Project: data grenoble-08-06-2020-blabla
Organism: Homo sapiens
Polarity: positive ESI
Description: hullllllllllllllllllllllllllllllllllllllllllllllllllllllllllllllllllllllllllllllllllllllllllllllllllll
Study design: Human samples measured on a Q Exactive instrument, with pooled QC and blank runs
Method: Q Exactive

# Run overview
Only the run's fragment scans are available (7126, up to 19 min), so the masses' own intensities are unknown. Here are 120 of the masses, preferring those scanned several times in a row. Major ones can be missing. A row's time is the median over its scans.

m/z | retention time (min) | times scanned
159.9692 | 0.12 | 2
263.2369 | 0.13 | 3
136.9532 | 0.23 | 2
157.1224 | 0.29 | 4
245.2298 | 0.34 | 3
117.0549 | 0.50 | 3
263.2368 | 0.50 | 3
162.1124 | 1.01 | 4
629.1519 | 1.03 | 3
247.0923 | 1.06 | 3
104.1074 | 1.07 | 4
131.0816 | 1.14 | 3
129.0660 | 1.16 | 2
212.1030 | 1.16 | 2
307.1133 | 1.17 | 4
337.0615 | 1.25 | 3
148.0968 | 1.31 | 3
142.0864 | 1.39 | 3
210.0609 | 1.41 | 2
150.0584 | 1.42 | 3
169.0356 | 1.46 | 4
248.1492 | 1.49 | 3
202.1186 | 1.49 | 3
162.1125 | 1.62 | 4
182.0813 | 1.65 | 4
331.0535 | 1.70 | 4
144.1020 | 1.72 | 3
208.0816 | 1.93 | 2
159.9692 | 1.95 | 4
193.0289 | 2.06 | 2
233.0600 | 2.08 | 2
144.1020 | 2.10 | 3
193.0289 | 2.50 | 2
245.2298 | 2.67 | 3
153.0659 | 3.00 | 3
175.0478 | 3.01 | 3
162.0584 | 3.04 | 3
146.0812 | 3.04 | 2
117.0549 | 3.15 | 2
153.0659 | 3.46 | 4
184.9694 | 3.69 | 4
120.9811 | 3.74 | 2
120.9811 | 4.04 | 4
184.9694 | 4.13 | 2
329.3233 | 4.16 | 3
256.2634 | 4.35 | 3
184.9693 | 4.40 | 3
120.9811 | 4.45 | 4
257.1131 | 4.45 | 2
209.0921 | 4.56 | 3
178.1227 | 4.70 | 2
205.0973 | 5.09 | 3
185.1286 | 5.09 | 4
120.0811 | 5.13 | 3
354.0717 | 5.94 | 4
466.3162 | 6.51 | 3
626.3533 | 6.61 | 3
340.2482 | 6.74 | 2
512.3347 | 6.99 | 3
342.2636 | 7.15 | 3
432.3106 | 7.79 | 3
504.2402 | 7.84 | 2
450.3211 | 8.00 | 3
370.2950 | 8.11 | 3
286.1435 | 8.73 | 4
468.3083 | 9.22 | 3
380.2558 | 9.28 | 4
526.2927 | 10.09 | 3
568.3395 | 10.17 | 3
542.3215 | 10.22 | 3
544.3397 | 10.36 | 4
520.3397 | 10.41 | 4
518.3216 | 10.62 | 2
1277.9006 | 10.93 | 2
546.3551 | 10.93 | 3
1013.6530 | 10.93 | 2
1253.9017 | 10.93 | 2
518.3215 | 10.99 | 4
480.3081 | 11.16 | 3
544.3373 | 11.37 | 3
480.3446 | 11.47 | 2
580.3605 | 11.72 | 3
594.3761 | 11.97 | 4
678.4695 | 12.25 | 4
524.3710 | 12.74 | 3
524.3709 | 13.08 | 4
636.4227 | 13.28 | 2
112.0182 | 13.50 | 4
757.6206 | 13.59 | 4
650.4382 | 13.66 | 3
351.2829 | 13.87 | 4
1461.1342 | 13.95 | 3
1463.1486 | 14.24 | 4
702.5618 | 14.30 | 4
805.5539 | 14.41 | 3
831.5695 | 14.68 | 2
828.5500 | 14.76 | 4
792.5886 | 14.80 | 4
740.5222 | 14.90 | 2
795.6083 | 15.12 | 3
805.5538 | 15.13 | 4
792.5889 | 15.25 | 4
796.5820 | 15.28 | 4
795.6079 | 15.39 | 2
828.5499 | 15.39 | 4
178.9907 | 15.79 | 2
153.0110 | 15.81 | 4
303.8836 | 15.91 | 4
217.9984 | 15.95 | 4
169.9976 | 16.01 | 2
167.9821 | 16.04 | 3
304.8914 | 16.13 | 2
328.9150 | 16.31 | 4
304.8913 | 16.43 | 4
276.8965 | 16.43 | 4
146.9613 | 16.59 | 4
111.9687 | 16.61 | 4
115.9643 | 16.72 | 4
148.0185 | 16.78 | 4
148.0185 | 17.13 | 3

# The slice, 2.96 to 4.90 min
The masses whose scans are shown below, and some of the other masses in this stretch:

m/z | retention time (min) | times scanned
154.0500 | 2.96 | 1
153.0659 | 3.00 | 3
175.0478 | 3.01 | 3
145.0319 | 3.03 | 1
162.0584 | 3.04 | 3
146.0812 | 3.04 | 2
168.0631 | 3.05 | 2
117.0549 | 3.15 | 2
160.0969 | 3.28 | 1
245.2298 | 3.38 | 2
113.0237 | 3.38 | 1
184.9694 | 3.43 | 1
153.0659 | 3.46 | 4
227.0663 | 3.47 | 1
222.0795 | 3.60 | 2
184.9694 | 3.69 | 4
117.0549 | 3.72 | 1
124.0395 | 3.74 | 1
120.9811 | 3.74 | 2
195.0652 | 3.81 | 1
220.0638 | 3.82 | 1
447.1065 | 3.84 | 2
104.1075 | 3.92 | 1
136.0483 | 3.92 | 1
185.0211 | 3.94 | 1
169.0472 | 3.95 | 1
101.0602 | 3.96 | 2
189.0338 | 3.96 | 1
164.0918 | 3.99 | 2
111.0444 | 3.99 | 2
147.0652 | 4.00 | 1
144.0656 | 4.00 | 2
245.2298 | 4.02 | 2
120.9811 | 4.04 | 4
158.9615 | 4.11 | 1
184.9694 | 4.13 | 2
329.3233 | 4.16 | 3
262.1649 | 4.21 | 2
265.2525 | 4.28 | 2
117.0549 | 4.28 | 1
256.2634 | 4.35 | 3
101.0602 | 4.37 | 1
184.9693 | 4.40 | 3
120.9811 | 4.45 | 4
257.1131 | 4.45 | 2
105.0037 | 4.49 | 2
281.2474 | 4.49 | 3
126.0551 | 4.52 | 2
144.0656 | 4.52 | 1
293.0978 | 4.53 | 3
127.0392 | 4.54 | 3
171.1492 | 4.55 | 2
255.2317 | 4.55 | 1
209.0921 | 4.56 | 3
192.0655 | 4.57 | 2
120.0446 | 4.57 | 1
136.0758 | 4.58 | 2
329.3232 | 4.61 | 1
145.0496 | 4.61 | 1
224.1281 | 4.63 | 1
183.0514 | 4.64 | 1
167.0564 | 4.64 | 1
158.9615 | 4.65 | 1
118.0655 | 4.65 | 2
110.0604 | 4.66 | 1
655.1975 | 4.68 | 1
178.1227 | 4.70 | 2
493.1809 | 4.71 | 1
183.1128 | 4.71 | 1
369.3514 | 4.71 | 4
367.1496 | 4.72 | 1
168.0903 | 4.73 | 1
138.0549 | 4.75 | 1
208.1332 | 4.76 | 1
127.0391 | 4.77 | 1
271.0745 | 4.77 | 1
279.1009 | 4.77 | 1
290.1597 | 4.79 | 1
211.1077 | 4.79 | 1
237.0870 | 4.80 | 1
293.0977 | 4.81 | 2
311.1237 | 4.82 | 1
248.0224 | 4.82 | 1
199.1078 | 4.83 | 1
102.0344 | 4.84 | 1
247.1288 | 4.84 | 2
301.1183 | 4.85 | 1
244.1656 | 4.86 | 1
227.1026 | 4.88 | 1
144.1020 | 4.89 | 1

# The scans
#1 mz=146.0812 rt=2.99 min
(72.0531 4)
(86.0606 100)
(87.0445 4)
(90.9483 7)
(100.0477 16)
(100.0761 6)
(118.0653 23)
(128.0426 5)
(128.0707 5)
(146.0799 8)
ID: [M+H]+ of C6H11NO3; best candidate, uncertain: 4-acetamidobutanoate, CC(=O)NCCCC(=O)O.
Fragment ions: m/z 86.0606 C4H8NO+ (loss of C2H4O2); m/z 100.0761 C5H10NO+ (loss of CH2O2); m/z 128.0707 C6H10NO2+ (loss of H2O)
Chance of each structure for C6H11NO3 [M+H]+: 4-acetamidobutanoate, CC(=O)NCCCC(=O)O 0.66; something else 0.34

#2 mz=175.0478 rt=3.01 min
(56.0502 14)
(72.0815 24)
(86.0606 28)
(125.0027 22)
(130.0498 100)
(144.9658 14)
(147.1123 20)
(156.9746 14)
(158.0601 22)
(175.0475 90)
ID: The ion is C7H8N2NaO2+. Another ion of the same compound would help confirm this.

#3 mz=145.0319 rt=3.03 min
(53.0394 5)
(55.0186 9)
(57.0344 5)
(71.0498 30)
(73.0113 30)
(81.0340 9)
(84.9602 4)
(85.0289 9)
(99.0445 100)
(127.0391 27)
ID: Tentative composition C6H9O2S+.
Fragment ions: m/z 53.0394 C4H5+ (loss of C2H4O2S); m/z 55.0186 C3H3O+ (loss of C3H6OS); m/z 57.0344 C3H5O+ (loss of C3H4OS); m/z 71.0498 C4H7O+ (loss of C2H2OS); m/z 73.0113 C3H5S+ (loss of C3H4O2); m/z 81.0340 C5H5O+ (loss of CH4OS); m/z 85.0289 C4H5O2+ (loss of C2H4S); m/z 99.0445 C5H7O2+ (loss of CH2S)
Chance of each structure for C6H8O2S [M+H]+: prop-2-enylsulfanyl prop-2-enoate, C=CCSOC(=O)C=C 0.06; 3-sulfanylprop-2-enyl prop-2-enoate, C=CC(=O)OCC=CS 0.06; something else 0.88

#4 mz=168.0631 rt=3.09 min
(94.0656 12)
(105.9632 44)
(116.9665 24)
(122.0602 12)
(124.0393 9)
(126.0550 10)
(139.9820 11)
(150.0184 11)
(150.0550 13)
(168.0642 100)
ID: Appears at about the same time as scan 1, and together they fit one molecule, C6H11NO3, as [M+H]+ there and [M+Na]+ here. That would make the ion C6H11NNaO3+.

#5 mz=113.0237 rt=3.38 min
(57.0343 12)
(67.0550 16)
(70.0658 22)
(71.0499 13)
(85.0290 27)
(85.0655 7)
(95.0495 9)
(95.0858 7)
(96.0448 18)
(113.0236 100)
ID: Neutral losses: CO to 85.0290. Fragments with one fitting formula: 85.0290 C4H5O2+.

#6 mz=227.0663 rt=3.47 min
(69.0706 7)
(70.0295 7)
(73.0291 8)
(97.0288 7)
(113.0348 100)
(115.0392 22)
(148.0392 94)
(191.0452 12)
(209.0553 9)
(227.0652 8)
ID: Ion C9H11N2O5+, likely [M+H]+ of C9H10N2O5; structure open.
Fragment ions: m/z 69.0706 C5H9+; m/z 70.0295 C3H4NO+; m/z 73.0291 C3H5O2+; m/z 97.0288 C5H5O2+; m/z 113.0348 C4H5N2O2+; m/z 148.0392 C8H6NO2+ (loss of CH5NO3); m/z 191.0452 C9H7N2O3+ (loss of 2 H2O); m/z 227.0652 C9H11N2O5+ precursor
Chance of each structure for C9H10N2O5 [M+H]+: O=c1ccn(C2=CC(O)C(CO)O2)c(=O)[nH]1 0.16; O=c1ccn(C2OC(CO)=CC2O)c(=O)[nH]1 0.12; O=c1ccn2c(n1)OCC1OC2C(O)C1O 0.04; O=c1ccn2c(n1)OC1C(CO)OC2C1O 0.03; something else 0.65

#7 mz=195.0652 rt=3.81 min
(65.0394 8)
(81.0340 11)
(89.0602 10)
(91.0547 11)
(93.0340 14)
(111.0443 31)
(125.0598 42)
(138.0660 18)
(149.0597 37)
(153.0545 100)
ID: [M+H]+ of C10H10O4; a weak lead is Vanillin acetate, COc1cc(C=O)ccc1OC(C)=O or something close to it.
Fragment ions: m/z 65.0394 C5H5+; m/z 81.0340 C5H5O+; m/z 91.0547 C7H7+; m/z 93.0340 C6H5O+; m/z 111.0443 C6H7O2+ (loss of C4H4O2); m/z 125.0598 C7H9O2+ (loss of C3H2O2); m/z 149.0597 C9H9O2+ (loss of CH2O2); m/z 153.0545 C8H9O3+ (loss of C2H2O)
Chance of each structure for C10H10O4 [M+H]+: Vanillin acetate, COc1cc(C=O)ccc1OC(C)=O 0.37; (5-formyl-2-methoxyphenyl) acetate, COc1ccc(C=O)cc1OC(C)=O 0.07; something else 0.56

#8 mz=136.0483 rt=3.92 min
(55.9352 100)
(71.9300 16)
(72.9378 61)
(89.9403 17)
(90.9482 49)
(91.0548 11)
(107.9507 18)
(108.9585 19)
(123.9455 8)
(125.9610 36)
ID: Likely inorganic or metal-containing ion.

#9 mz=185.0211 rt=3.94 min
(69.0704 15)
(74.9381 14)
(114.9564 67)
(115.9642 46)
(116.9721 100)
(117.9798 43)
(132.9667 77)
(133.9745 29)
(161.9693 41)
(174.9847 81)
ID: Tentative composition C6H10KO4+. Another ion of the same compound would help confirm this. Much of the strong signal is not assigned to this ion.

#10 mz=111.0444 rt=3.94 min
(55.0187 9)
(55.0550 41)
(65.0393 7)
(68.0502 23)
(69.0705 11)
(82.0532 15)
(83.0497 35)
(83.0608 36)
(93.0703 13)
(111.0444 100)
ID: Ion C6H7O2+, likely [M+H]+ of C6H6O2; structure open.

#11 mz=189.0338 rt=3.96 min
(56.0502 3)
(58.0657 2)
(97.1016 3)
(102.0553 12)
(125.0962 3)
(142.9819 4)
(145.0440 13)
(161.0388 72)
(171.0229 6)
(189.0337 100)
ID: Neutral losses: CO to 161.0388, CO2 to 145.0440. Fragments with one fitting formula: 102.0553 C4H8NO2+.

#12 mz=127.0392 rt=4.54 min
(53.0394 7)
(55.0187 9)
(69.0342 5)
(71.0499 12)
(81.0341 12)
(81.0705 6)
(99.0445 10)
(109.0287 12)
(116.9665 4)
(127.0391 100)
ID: The ion is C6H7O3+.
Fragment ions: m/z 53.0394 C4H5+ (loss of C2H2O3); m/z 55.0187 C3H3O+ (loss of C3H4O2); m/z 69.0342 C4H5O+ (loss of C2H2O2); m/z 71.0499 C4H7O+ (loss of C2O2); m/z 81.0341 C5H5O+ (loss of CH2O2); m/z 99.0445 C5H7O2+ (loss of CO); m/z 109.0287 C6H5O2+ (loss of H2O); m/z 127.0391 C6H7O3+ precursor

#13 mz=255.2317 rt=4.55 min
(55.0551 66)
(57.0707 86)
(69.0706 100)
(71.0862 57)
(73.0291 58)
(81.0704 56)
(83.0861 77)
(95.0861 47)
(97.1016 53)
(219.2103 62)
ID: The ion is C16H31O2+. Class: Fatty Acyls.
Fragment ions: m/z 55.0551 C4H7+; m/z 57.0707 C4H9+; m/z 69.0706 C5H9+; m/z 71.0862 C5H11+; m/z 73.0291 C3H5O2+; m/z 81.0704 C6H9+; m/z 83.0861 C6H11+; m/z 95.0861 C7H11+; m/z 97.1016 C7H13+

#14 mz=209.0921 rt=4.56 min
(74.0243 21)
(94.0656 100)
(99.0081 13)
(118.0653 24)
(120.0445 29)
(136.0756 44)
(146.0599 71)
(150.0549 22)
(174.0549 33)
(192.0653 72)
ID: [M+H]+ of Kynurenine (C10H12N2O3); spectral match. Nc1ccccc1C(=O)CC(N)C(=O)O.
Fragment ions: m/z 74.0243 C2H4NO2+; m/z 94.0656 C6H8N+ (*c1ccccc1N); m/z 99.0081 C4H3O3+; m/z 118.0653 C8H8N+ (loss of C2H5NO3); m/z 120.0445 C7H6NO+ (*C(=O)c1ccccc1N); m/z 136.0756 C8H10NO+ (*CC(=O)c1ccccc1N); m/z 146.0599 C9H8NO+ (loss of CH5NO2); m/z 150.0549 C8H8NO2+ (loss of C2H5NO); m/z 174.0549 C10H8NO2+ (loss of H2O + NH3); m/z 192.0653 C10H10NO3+ (loss of NH3)

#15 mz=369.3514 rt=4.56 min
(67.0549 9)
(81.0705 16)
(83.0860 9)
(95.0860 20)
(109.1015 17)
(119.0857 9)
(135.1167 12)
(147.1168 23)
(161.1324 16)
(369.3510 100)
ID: The ion is C27H45+. Class: Steroids and steroid derivatives.
Fragment ions: m/z 67.0549 C5H7+; m/z 81.0705 C6H9+; m/z 83.0860 C6H11+; m/z 95.0860 C7H11+; m/z 109.1015 C8H13+; m/z 119.0857 C9H11+; m/z 135.1167 C10H15+; m/z 147.1168 C11H15+; m/z 161.1324 C12H17+; m/z 369.3510 C27H45+ precursor

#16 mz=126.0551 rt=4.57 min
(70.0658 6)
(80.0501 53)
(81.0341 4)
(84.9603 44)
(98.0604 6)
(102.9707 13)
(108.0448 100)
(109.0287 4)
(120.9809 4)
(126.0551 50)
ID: Ion C6H8NO2+, likely [M+H]+ of C6H7NO2; structure open.
Fragment ions: m/z 70.0658 C4H8N+ (loss of C2O2); m/z 80.0501 C5H6N+ (loss of CH2O2); m/z 98.0604 C5H8NO+ (loss of CO); m/z 108.0448 C6H6NO+ (loss of H2O); m/z 126.0551 C6H8NO2+ precursor
Chance of each structure for C6H7NO2 [M+H]+: 4-aminobenzene-1,3-diol, Nc1ccc(O)cc1O 0.09; 4-Aminocatechol, Nc1ccc(O)c(O)c1 0.09; 3-aminobenzene-1,2-diol, Nc1cccc(O)c1O 0.07; 2-aminobenzene-1,3-diol, Nc1c(O)cccc1O 0.05; aminohydroquinone, Nc1cc(O)ccc1O 0.04; something else 0.66

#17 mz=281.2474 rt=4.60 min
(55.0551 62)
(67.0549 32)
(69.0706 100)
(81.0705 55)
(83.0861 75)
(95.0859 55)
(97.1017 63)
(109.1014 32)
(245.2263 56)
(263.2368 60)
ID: The ion is C18H33O2+. Class: Fatty Acyls.
Fragment ions: m/z 55.0551 C4H7+; m/z 67.0549 C5H7+; m/z 69.0706 C5H9+; m/z 81.0705 C6H9+; m/z 83.0861 C6H11+; m/z 95.0859 C7H11+; m/z 97.1017 C7H13+; m/z 109.1014 C8H13+; m/z 245.2263 C18H29+ (loss of 2 H2O); m/z 263.2368 C18H31O+ (loss of H2O)

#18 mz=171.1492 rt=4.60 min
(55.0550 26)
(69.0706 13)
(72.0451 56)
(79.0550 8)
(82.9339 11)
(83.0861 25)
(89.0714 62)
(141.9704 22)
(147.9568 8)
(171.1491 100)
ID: Ion C9H19N2O+, likely [M+H]+ of C9H18N2O; structure open.
Fragment ions: m/z 55.0550 C4H7+; m/z 69.0706 C5H9+; m/z 72.0451 C3H6NO+ (loss of C6H13N); m/z 79.0550 C6H7+; m/z 83.0861 C6H11+ (loss of C3H8N2O); m/z 89.0714 C3H9N2O+ (loss of C6H10); m/z 171.1491 C9H19N2O+ precursor
Chance of each structure for C9H18N2O [M+H]+: 3-Cyclohexyl-1,1-dimethylurea, CN(C)C(=O)NC1CCCCC1 0.45; something else 0.55

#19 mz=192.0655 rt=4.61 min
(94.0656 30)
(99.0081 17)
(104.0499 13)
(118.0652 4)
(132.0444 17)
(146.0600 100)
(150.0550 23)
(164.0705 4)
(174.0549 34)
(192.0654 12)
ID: Comes out with scan 14, and the two masses fit one molecule, C10H12N2O3, as [M+H]+ there and [M+H-NH3]+ here. That would make the ion C10H10NO3+.
Fragment ions: m/z 94.0656 C6H8N+ (loss of C4H2O3); m/z 99.0081 C4H3O3+ (loss of C6H7N); m/z 104.0499 C7H6N+ (loss of C3H4O3); m/z 132.0444 C8H6NO+ (loss of C2H4O2); m/z 146.0600 C9H8NO+ (loss of CH2O2); m/z 150.0550 C8H8NO2+ (loss of C2H2O); m/z 164.0705 C9H10NO2+ (loss of CO); m/z 174.0549 C10H8NO2+ (loss of H2O); m/z 192.0654 C10H10NO3+ precursor

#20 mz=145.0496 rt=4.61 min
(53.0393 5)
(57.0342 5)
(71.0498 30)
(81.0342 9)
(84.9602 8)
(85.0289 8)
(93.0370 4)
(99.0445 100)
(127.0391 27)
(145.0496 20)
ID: The ion is C6H9O4+.
Fragment ions: m/z 53.0393 C4H5+ (loss of C2H4O4); m/z 57.0342 C3H5O+ (loss of C3H4O3); m/z 71.0498 C4H7O+ (loss of C2H2O3); m/z 81.0342 C5H5O+ (loss of CH2O2 + H2O); m/z 85.0289 C4H5O2+ (loss of C2H4O2); m/z 99.0445 C5H7O2+ (loss of CH2O2); m/z 127.0391 C6H7O3+ (loss of H2O); m/z 145.0496 C6H9O4+ precursor

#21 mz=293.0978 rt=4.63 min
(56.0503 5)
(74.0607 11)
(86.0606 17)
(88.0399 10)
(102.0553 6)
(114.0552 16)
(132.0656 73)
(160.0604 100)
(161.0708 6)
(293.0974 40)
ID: [M+H]+, C10H16N2O8, O=C(O)CN(CCN(CC(=O)O)CC(=O)O)CC(=O)O, EDTA [level 2].
Fragment ions: m/z 56.0503 C3H6N+; m/z 74.0607 C3H8NO+; m/z 86.0606 C4H8NO+; m/z 88.0399 C3H6NO2+; m/z 102.0553 C4H8NO2+; m/z 114.0552 C5H8NO2+; m/z 132.0656 C5H10NO3+; m/z 160.0604 C6H10NO4+ (*CCN(CC(=O)O)CC(=O)O); m/z 293.0974 C10H17N2O8+ precursor

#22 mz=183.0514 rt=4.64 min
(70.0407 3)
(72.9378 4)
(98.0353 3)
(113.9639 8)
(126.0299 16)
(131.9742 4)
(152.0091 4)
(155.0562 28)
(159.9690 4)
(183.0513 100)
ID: [M+H]+ of C6H6N4O3; best candidate, uncertain: 1-methyluric acid, Cn1c(=O)[nH]c2[nH]c(=O)[nH]c2c1=O.
Fragment ions: m/z 98.0353 C3H4N3O+ (loss of C3H3NO2); m/z 126.0299 C4H4N3O2+ (loss of C2H3NO); m/z 155.0562 C5H7N4O2+ (loss of CO); m/z 183.0513 C6H7N4O3+ precursor
Chance of each structure for C6H6N4O3 [M+H]+: 1-methyluric acid, Cn1c(=O)[nH]c2[nH]c(=O)[nH]c2c1=O 0.63; CN1C(=O)NC(=N)C(=NC=O)C1=O 0.05; something else 0.32

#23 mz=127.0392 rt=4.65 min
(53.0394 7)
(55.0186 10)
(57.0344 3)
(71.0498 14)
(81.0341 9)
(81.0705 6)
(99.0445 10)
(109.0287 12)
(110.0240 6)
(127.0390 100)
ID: The ion is C6H7O3+.
Fragment ions: m/z 53.0394 C4H5+ (loss of C2H2O3); m/z 55.0186 C3H3O+ (loss of C3H4O2); m/z 57.0344 C3H5O+ (loss of C3H2O2); m/z 71.0498 C4H7O+ (loss of C2O2); m/z 81.0341 C5H5O+ (loss of CH2O2); m/z 99.0445 C5H7O2+ (loss of CO); m/z 109.0287 C6H5O2+ (loss of H2O); m/z 127.0390 C6H7O3+ precursor

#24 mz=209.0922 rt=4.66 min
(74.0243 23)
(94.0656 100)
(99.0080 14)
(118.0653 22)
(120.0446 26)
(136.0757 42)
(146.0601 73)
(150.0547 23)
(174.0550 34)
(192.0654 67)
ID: C10H12N2O3, seen as [M+H]+. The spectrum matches Kynurenine, Nc1ccccc1C(=O)CC(N)C(=O)O (MSI level 2).
Fragment ions: m/z 74.0243 C2H4NO2+; m/z 94.0656 C6H8N+ (*c1ccccc1N); m/z 99.0080 C4H3O3+; m/z 118.0653 C8H8N+ (loss of C2H5NO3); m/z 120.0446 C7H6NO+ (*C(=O)c1ccccc1N); m/z 136.0757 C8H10NO+ (*CC(=O)c1ccccc1N); m/z 146.0601 C9H8NO+ (loss of CH5NO2); m/z 150.0547 C8H8NO2+ (loss of C2H5NO); m/z 174.0550 C10H8NO2+ (loss of H2O + NH3); m/z 192.0654 C10H10NO3+ (loss of NH3)

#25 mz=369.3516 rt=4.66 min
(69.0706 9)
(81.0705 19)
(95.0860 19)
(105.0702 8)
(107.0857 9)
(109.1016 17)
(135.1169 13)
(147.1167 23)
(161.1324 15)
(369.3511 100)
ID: The ion is C27H45+.
Fragment ions: m/z 69.0706 C5H9+; m/z 81.0705 C6H9+; m/z 95.0860 C7H11+; m/z 105.0702 C8H9+; m/z 107.0857 C8H11+; m/z 109.1016 C8H13+; m/z 135.1169 C10H15+; m/z 147.1167 C11H15+; m/z 161.1324 C12H17+; m/z 369.3511 C27H45+ precursor
Chance of each structure: Cholestan-3-One, CC(C)CCCC(C)C1CCC2C3CCC4CC(=O)CCC4(C)C3CCC12C as [M+H-H2O]+ 0.18; 5-beta-cholestan-3-beta,6-beta-diol, CC(C)CCCC(C)C1CCC2C3CC(O)C4CC(O)CCC4(C)C3CCC12C as [M+H-2H2O]+ 0.07; 5beta-cholestane-3alpha,7alpha-diol, CC(C)CCCC(C)C1CCC2C3C(O)CC4CC(O)CCC4(C)C3CCC12C as [M+H-2H2O]+ 0.06; 5alpha-Hydroxycholesterol, CC(C)CCCC(C)C1CCC2C3CCC4(O)CC(O)CCC4(C)C3CCC12C as [M+H-2H2O]+ 0.06; CC(C)CCCC(C)C1CCC2C3CCC4CC(O)CC(O)C4(C)C3CCC12C as [M+H-2H2O]+ 0.05; something else 0.58

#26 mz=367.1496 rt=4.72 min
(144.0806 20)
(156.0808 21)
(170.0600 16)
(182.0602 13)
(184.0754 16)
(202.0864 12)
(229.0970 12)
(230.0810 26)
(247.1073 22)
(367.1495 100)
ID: Fragments with one fitting formula: 156.0808 C11H10N+.

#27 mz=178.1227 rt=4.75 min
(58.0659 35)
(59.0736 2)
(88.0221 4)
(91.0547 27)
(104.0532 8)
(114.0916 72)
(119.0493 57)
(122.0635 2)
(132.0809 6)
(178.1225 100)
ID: The ion is C11H16NO+.
Fragment ions: m/z 58.0659 C3H8N+; m/z 91.0547 C7H7+ (loss of C4H9NO); m/z 114.0916 C6H12NO+ (loss of C5H4); m/z 119.0493 C8H7O+ (loss of C3H9N); m/z 132.0809 C9H10N+ (loss of C2H6O); m/z 178.1225 C11H16NO+ precursor
Chance of each structure for C11H16NO [M]+: (2-formylphenyl)methyl-trimethylazanium, C[N+](C)(C)Cc1ccccc1C=O 0.07; trimethyl(phenacyl)azanium, C[N+](C)(C)CC(=O)c1ccccc1 0.03; something else 0.90

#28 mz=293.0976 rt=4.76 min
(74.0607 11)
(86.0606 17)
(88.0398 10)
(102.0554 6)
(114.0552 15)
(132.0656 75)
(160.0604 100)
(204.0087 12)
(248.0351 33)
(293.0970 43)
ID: [M+H]+, C10H16N2O8, O=C(O)CN(CCN(CC(=O)O)CC(=O)O)CC(=O)O, EDTA [level 2].
Fragment ions: m/z 74.0607 C3H8NO+; m/z 86.0606 C4H8NO+; m/z 88.0398 C3H6NO2+; m/z 102.0554 C4H8NO2+; m/z 114.0552 C5H8NO2+; m/z 132.0656 C5H10NO3+; m/z 160.0604 C6H10NO4+ (*CCN(CC(=O)O)CC(=O)O); m/z 293.0970 C10H17N2O8+ precursor

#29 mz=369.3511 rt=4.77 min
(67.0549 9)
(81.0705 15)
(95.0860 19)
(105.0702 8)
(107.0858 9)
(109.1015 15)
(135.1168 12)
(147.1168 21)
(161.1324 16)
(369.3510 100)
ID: The ion is C27H45+. Class: Steroids and steroid derivatives.
Fragment ions: m/z 67.0549 C5H7+; m/z 81.0705 C6H9+; m/z 95.0860 C7H11+; m/z 105.0702 C8H9+; m/z 107.0858 C8H11+; m/z 109.1015 C8H13+; m/z 135.1168 C10H15+; m/z 147.1168 C11H15+; m/z 161.1324 C12H17+; m/z 369.3510 C27H45+ precursor
Chance of each structure: Cholestan-3-One, CC(C)CCCC(C)C1CCC2C3CCC4CC(=O)CCC4(C)C3CCC12C as [M+H-H2O]+ 0.18; 5-beta-cholestan-3-beta,6-beta-diol, CC(C)CCCC(C)C1CCC2C3CC(O)C4CC(O)CCC4(C)C3CCC12C as [M+H-2H2O]+ 0.07; 5beta-cholestane-3alpha,7alpha-diol, CC(C)CCCC(C)C1CCC2C3C(O)CC4CC(O)CCC4(C)C3CCC12C as [M+H-2H2O]+ 0.06; 5alpha-Hydroxycholesterol, CC(C)CCCC(C)C1CCC2C3CCC4(O)CC(O)CCC4(C)C3CCC12C as [M+H-2H2O]+ 0.06; CC(C)CCCC(C)C1CCC2C3CCC4CC(O)CC(O)C4(C)C3CCC12C as [M+H-2H2O]+ 0.05; something else 0.58

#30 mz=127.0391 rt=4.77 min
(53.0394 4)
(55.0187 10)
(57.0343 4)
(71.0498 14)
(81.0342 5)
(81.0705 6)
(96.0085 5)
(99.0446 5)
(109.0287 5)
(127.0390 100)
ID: The ion is C6H7O3+.
Fragment ions: m/z 53.0394 C4H5+ (loss of C2H2O3); m/z 55.0187 C3H3O+ (loss of C3H4O2); m/z 57.0343 C3H5O+ (loss of C3H2O2); m/z 71.0498 C4H7O+ (loss of C2O2); m/z 81.0342 C5H5O+ (loss of CH2O2); m/z 99.0446 C5H7O2+ (loss of CO); m/z 109.0287 C6H5O2+ (loss of H2O); m/z 127.0390 C6H7O3+ precursor

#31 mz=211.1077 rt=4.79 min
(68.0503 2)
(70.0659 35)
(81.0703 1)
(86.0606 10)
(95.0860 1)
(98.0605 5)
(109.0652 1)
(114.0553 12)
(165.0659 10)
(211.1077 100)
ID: [M+H]+ of C10H14N2O3; a weak lead is Cyclic-Pro-hyp, O=C1C2CC(O)CN2C(=O)C2CCCN12 or something close to it.
Fragment ions: m/z 68.0503 C4H6N+; m/z 70.0659 C4H8N+; m/z 86.0606 C4H8NO+; m/z 95.0860 C7H11+; m/z 98.0605 C5H8NO+; m/z 114.0553 C5H8NO2+ (loss of C5H7NO); m/z 165.0659 C8H9N2O2+ (loss of C2H6O); m/z 211.1077 C10H15N2O3+ precursor

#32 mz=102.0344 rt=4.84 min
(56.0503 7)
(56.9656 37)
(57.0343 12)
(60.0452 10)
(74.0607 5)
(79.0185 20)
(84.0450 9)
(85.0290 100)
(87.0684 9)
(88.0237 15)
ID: No annotation.

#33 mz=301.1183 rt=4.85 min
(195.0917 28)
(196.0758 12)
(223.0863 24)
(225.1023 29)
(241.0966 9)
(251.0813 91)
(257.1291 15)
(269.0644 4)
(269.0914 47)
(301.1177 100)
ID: Ion C16H17N2O4+, likely [M+H]+ of C16H16N2O4; structure open.

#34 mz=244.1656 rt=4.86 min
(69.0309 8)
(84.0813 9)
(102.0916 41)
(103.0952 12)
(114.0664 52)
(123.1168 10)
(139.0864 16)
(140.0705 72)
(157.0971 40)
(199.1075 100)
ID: Tentative composition C11H22N3O3+. The call may need more than this one scan.
Fragment ions: m/z 84.0813 C5H10N+; m/z 102.0916 C5H12NO+; m/z 114.0664 C4H8N3O+; m/z 123.1168 C9H15+; m/z 139.0864 C7H11N2O+; m/z 140.0705 C7H10NO2+; m/z 157.0971 C7H13N2O2+ (loss of C4H9NO); m/z 199.1075 C9H15N2O3+ (loss of C2H7N)

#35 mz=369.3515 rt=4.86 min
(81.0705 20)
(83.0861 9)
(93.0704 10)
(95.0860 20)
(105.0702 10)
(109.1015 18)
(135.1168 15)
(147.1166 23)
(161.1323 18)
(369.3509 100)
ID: The ion is C27H45+.
Fragment ions: m/z 81.0705 C6H9+; m/z 83.0861 C6H11+; m/z 93.0704 C7H9+; m/z 95.0860 C7H11+; m/z 105.0702 C8H9+; m/z 109.1015 C8H13+; m/z 135.1168 C10H15+; m/z 147.1166 C11H15+; m/z 161.1323 C12H17+; m/z 369.3509 C27H45+ precursor
Chance of each structure: Cholestan-3-One, CC(C)CCCC(C)C1CCC2C3CCC4CC(=O)CCC4(C)C3CCC12C as [M+H-H2O]+ 0.18; 5-beta-cholestan-3-beta,6-beta-diol, CC(C)CCCC(C)C1CCC2C3CC(O)C4CC(O)CCC4(C)C3CCC12C as [M+H-2H2O]+ 0.07; 5beta-cholestane-3alpha,7alpha-diol, CC(C)CCCC(C)C1CCC2C3C(O)CC4CC(O)CCC4(C)C3CCC12C as [M+H-2H2O]+ 0.06; 5alpha-Hydroxycholesterol, CC(C)CCCC(C)C1CCC2C3CCC4(O)CC(O)CCC4(C)C3CCC12C as [M+H-2H2O]+ 0.06; CC(C)CCCC(C)C1CCC2C3CCC4CC(O)CC(O)C4(C)C3CCC12C as [M+H-2H2O]+ 0.05; something else 0.58

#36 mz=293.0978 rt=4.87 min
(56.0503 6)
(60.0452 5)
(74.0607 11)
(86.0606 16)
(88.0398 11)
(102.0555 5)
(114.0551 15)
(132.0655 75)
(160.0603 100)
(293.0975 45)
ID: Neutral formula C10H16N2O8 ([M+H]+); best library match EDTA, SMILES O=C(O)CN(CCN(CC(=O)O)CC(=O)O)CC(=O)O.
Fragment ions: m/z 56.0503 C3H6N+; m/z 60.0452 C2H6NO+; m/z 74.0607 C3H8NO+; m/z 86.0606 C4H8NO+; m/z 88.0398 C3H6NO2+; m/z 102.0555 C4H8NO2+; m/z 114.0551 C5H8NO2+; m/z 132.0655 C5H10NO3+; m/z 160.0603 C6H10NO4+ (*CCN(CC(=O)O)CC(=O)O); m/z 293.0975 C10H17N2O8+ precursor

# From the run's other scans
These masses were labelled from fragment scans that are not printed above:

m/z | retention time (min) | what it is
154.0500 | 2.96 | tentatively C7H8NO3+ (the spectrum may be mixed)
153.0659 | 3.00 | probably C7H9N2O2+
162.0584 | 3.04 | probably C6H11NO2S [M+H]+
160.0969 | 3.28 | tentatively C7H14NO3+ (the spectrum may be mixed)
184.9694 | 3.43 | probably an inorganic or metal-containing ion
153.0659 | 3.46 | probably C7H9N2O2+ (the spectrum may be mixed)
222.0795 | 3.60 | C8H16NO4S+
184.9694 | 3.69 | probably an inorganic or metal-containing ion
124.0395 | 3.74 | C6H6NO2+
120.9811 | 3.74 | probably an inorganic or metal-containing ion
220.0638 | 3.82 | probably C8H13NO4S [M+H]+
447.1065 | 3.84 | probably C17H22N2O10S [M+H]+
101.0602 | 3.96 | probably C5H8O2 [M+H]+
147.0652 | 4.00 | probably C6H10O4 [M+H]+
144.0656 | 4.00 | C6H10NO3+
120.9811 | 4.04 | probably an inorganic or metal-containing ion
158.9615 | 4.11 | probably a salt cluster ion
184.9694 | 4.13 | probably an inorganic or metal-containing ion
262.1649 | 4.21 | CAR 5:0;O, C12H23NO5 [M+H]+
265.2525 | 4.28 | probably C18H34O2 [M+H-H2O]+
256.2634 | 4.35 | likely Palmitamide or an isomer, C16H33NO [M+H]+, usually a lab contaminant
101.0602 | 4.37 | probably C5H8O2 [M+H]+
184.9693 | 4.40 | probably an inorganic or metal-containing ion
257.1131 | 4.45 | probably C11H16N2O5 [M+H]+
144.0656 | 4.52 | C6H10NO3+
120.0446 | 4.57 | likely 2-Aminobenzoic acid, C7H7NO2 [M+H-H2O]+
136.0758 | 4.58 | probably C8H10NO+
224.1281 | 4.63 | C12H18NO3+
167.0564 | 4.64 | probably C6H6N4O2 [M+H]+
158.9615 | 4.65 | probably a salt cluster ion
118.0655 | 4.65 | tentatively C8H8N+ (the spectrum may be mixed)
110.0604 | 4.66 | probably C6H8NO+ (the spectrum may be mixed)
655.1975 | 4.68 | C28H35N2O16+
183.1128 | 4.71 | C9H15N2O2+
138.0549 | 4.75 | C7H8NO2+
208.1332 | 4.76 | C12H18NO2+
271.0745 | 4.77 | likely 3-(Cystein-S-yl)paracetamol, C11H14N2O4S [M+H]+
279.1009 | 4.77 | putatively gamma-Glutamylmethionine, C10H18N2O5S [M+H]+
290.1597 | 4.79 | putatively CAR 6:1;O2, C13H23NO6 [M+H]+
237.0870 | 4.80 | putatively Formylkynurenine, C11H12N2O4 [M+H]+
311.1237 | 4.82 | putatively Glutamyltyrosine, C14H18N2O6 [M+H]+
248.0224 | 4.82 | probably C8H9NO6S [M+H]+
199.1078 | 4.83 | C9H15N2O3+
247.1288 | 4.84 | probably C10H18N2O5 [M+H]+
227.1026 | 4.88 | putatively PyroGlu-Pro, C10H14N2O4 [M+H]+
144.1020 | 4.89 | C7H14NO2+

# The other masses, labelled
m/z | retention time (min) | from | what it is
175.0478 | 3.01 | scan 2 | probably C7H8N2NaO2+
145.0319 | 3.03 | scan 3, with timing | probably [M+H-NH3]+ of the molecule that gives 162.0584 (C6H11NO2S)
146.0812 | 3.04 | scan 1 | tentatively 4-acetamidobutanoate, C6H11NO3 [M+H]+
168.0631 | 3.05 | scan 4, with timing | probably [M+Na]+ of the molecule that gives 146.0812 (tentatively 4-acetamidobutanoate)
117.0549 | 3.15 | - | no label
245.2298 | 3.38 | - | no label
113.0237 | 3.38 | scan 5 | no label
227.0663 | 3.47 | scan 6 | probably C9H10N2O5 [M+H]+
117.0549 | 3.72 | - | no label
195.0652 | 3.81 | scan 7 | tentatively Vanillin acetate or an isomer, C10H10O4 [M+H]+
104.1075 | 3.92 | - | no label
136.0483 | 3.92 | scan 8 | probably an inorganic or metal-containing ion
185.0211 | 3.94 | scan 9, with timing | probably [M+K]+ of the molecule that gives 147.0652 (C6H10O4)
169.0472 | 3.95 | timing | probably [M+Na]+ of the molecule that gives 147.0652 (C6H10O4)
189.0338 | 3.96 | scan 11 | no label
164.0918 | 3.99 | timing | probably [M+NH4]+ of the molecule that gives 147.0652 (C6H10O4)
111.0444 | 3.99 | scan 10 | probably C6H6O2 [M+H]+
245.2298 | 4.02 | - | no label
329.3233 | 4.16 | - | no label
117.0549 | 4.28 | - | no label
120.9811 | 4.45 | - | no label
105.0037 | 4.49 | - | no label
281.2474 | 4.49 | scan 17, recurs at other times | C18H33O2+ (perhaps background, or a peak's tail)
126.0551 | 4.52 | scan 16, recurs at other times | probably C6H7NO2 [M+H]+ (perhaps background, or a peak's tail)
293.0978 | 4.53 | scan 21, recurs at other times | putatively EDTA, C10H16N2O8 [M+H]+, usually a lab contaminant (perhaps background, or a peak's tail)
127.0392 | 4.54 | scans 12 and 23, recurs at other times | C6H7O3+ (perhaps background, or a peak's tail)
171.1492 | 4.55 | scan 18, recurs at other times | probably C9H18N2O [M+H]+ (perhaps background, or a peak's tail)
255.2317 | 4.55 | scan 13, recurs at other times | C16H31O2+ (perhaps background, or a peak's tail)
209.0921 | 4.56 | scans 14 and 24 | putatively Kynurenine, C10H12N2O3 [M+H]+
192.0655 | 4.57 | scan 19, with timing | probably [M+H-NH3]+ of the molecule that gives 209.0921 (putatively Kynurenine)
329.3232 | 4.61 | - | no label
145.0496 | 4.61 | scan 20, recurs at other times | C6H9O4+ (perhaps background, or a peak's tail)
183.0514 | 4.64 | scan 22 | tentatively 1-methyluric acid, C6H6N4O3 [M+H]+
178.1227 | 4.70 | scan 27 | C11H16NO+
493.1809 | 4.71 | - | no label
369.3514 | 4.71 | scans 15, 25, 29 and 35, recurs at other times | C27H45+ (perhaps background, or a peak's tail)
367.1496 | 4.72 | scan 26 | no label
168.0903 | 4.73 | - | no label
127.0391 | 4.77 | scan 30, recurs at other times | C6H7O3+ (perhaps background, or a peak's tail)
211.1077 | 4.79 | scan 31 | tentatively Cyclic-Pro-hyp or an isomer, C10H14N2O3 [M+H]+
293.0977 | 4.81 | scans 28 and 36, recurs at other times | putatively EDTA, C10H16N2O8 [M+H]+, usually a lab contaminant (perhaps background, or a peak's tail)
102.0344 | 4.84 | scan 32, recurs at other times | no label (perhaps background, or a peak's tail)
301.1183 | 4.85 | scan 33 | probably C16H16N2O4 [M+H]+
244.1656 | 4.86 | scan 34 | tentatively C11H22N3O3+

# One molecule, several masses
- At 3.04 min, 2 masses probably come from one molecule, C6H11NO2S: 162.0584 [M+H]+ and 145.0319 [M+H-NH3]+.
- At 3.04 min, 2 masses probably come from one molecule, tentatively 4-acetamidobutanoate (C6H11NO3): 146.0812 [M+H]+ and 168.0631 [M+Na]+.
- At 4.00 min, 4 masses probably come from one molecule, C6H10O4: 147.0652 [M+H]+, 169.0472 [M+Na]+, 164.0918 [M+NH4]+ and 185.0211 [M+K]+.
- At 4.56 min, 2 masses probably come from one molecule, putatively Kynurenine (C10H12N2O3): 209.0921 [M+H]+ and 192.0655 [M+H-NH3]+.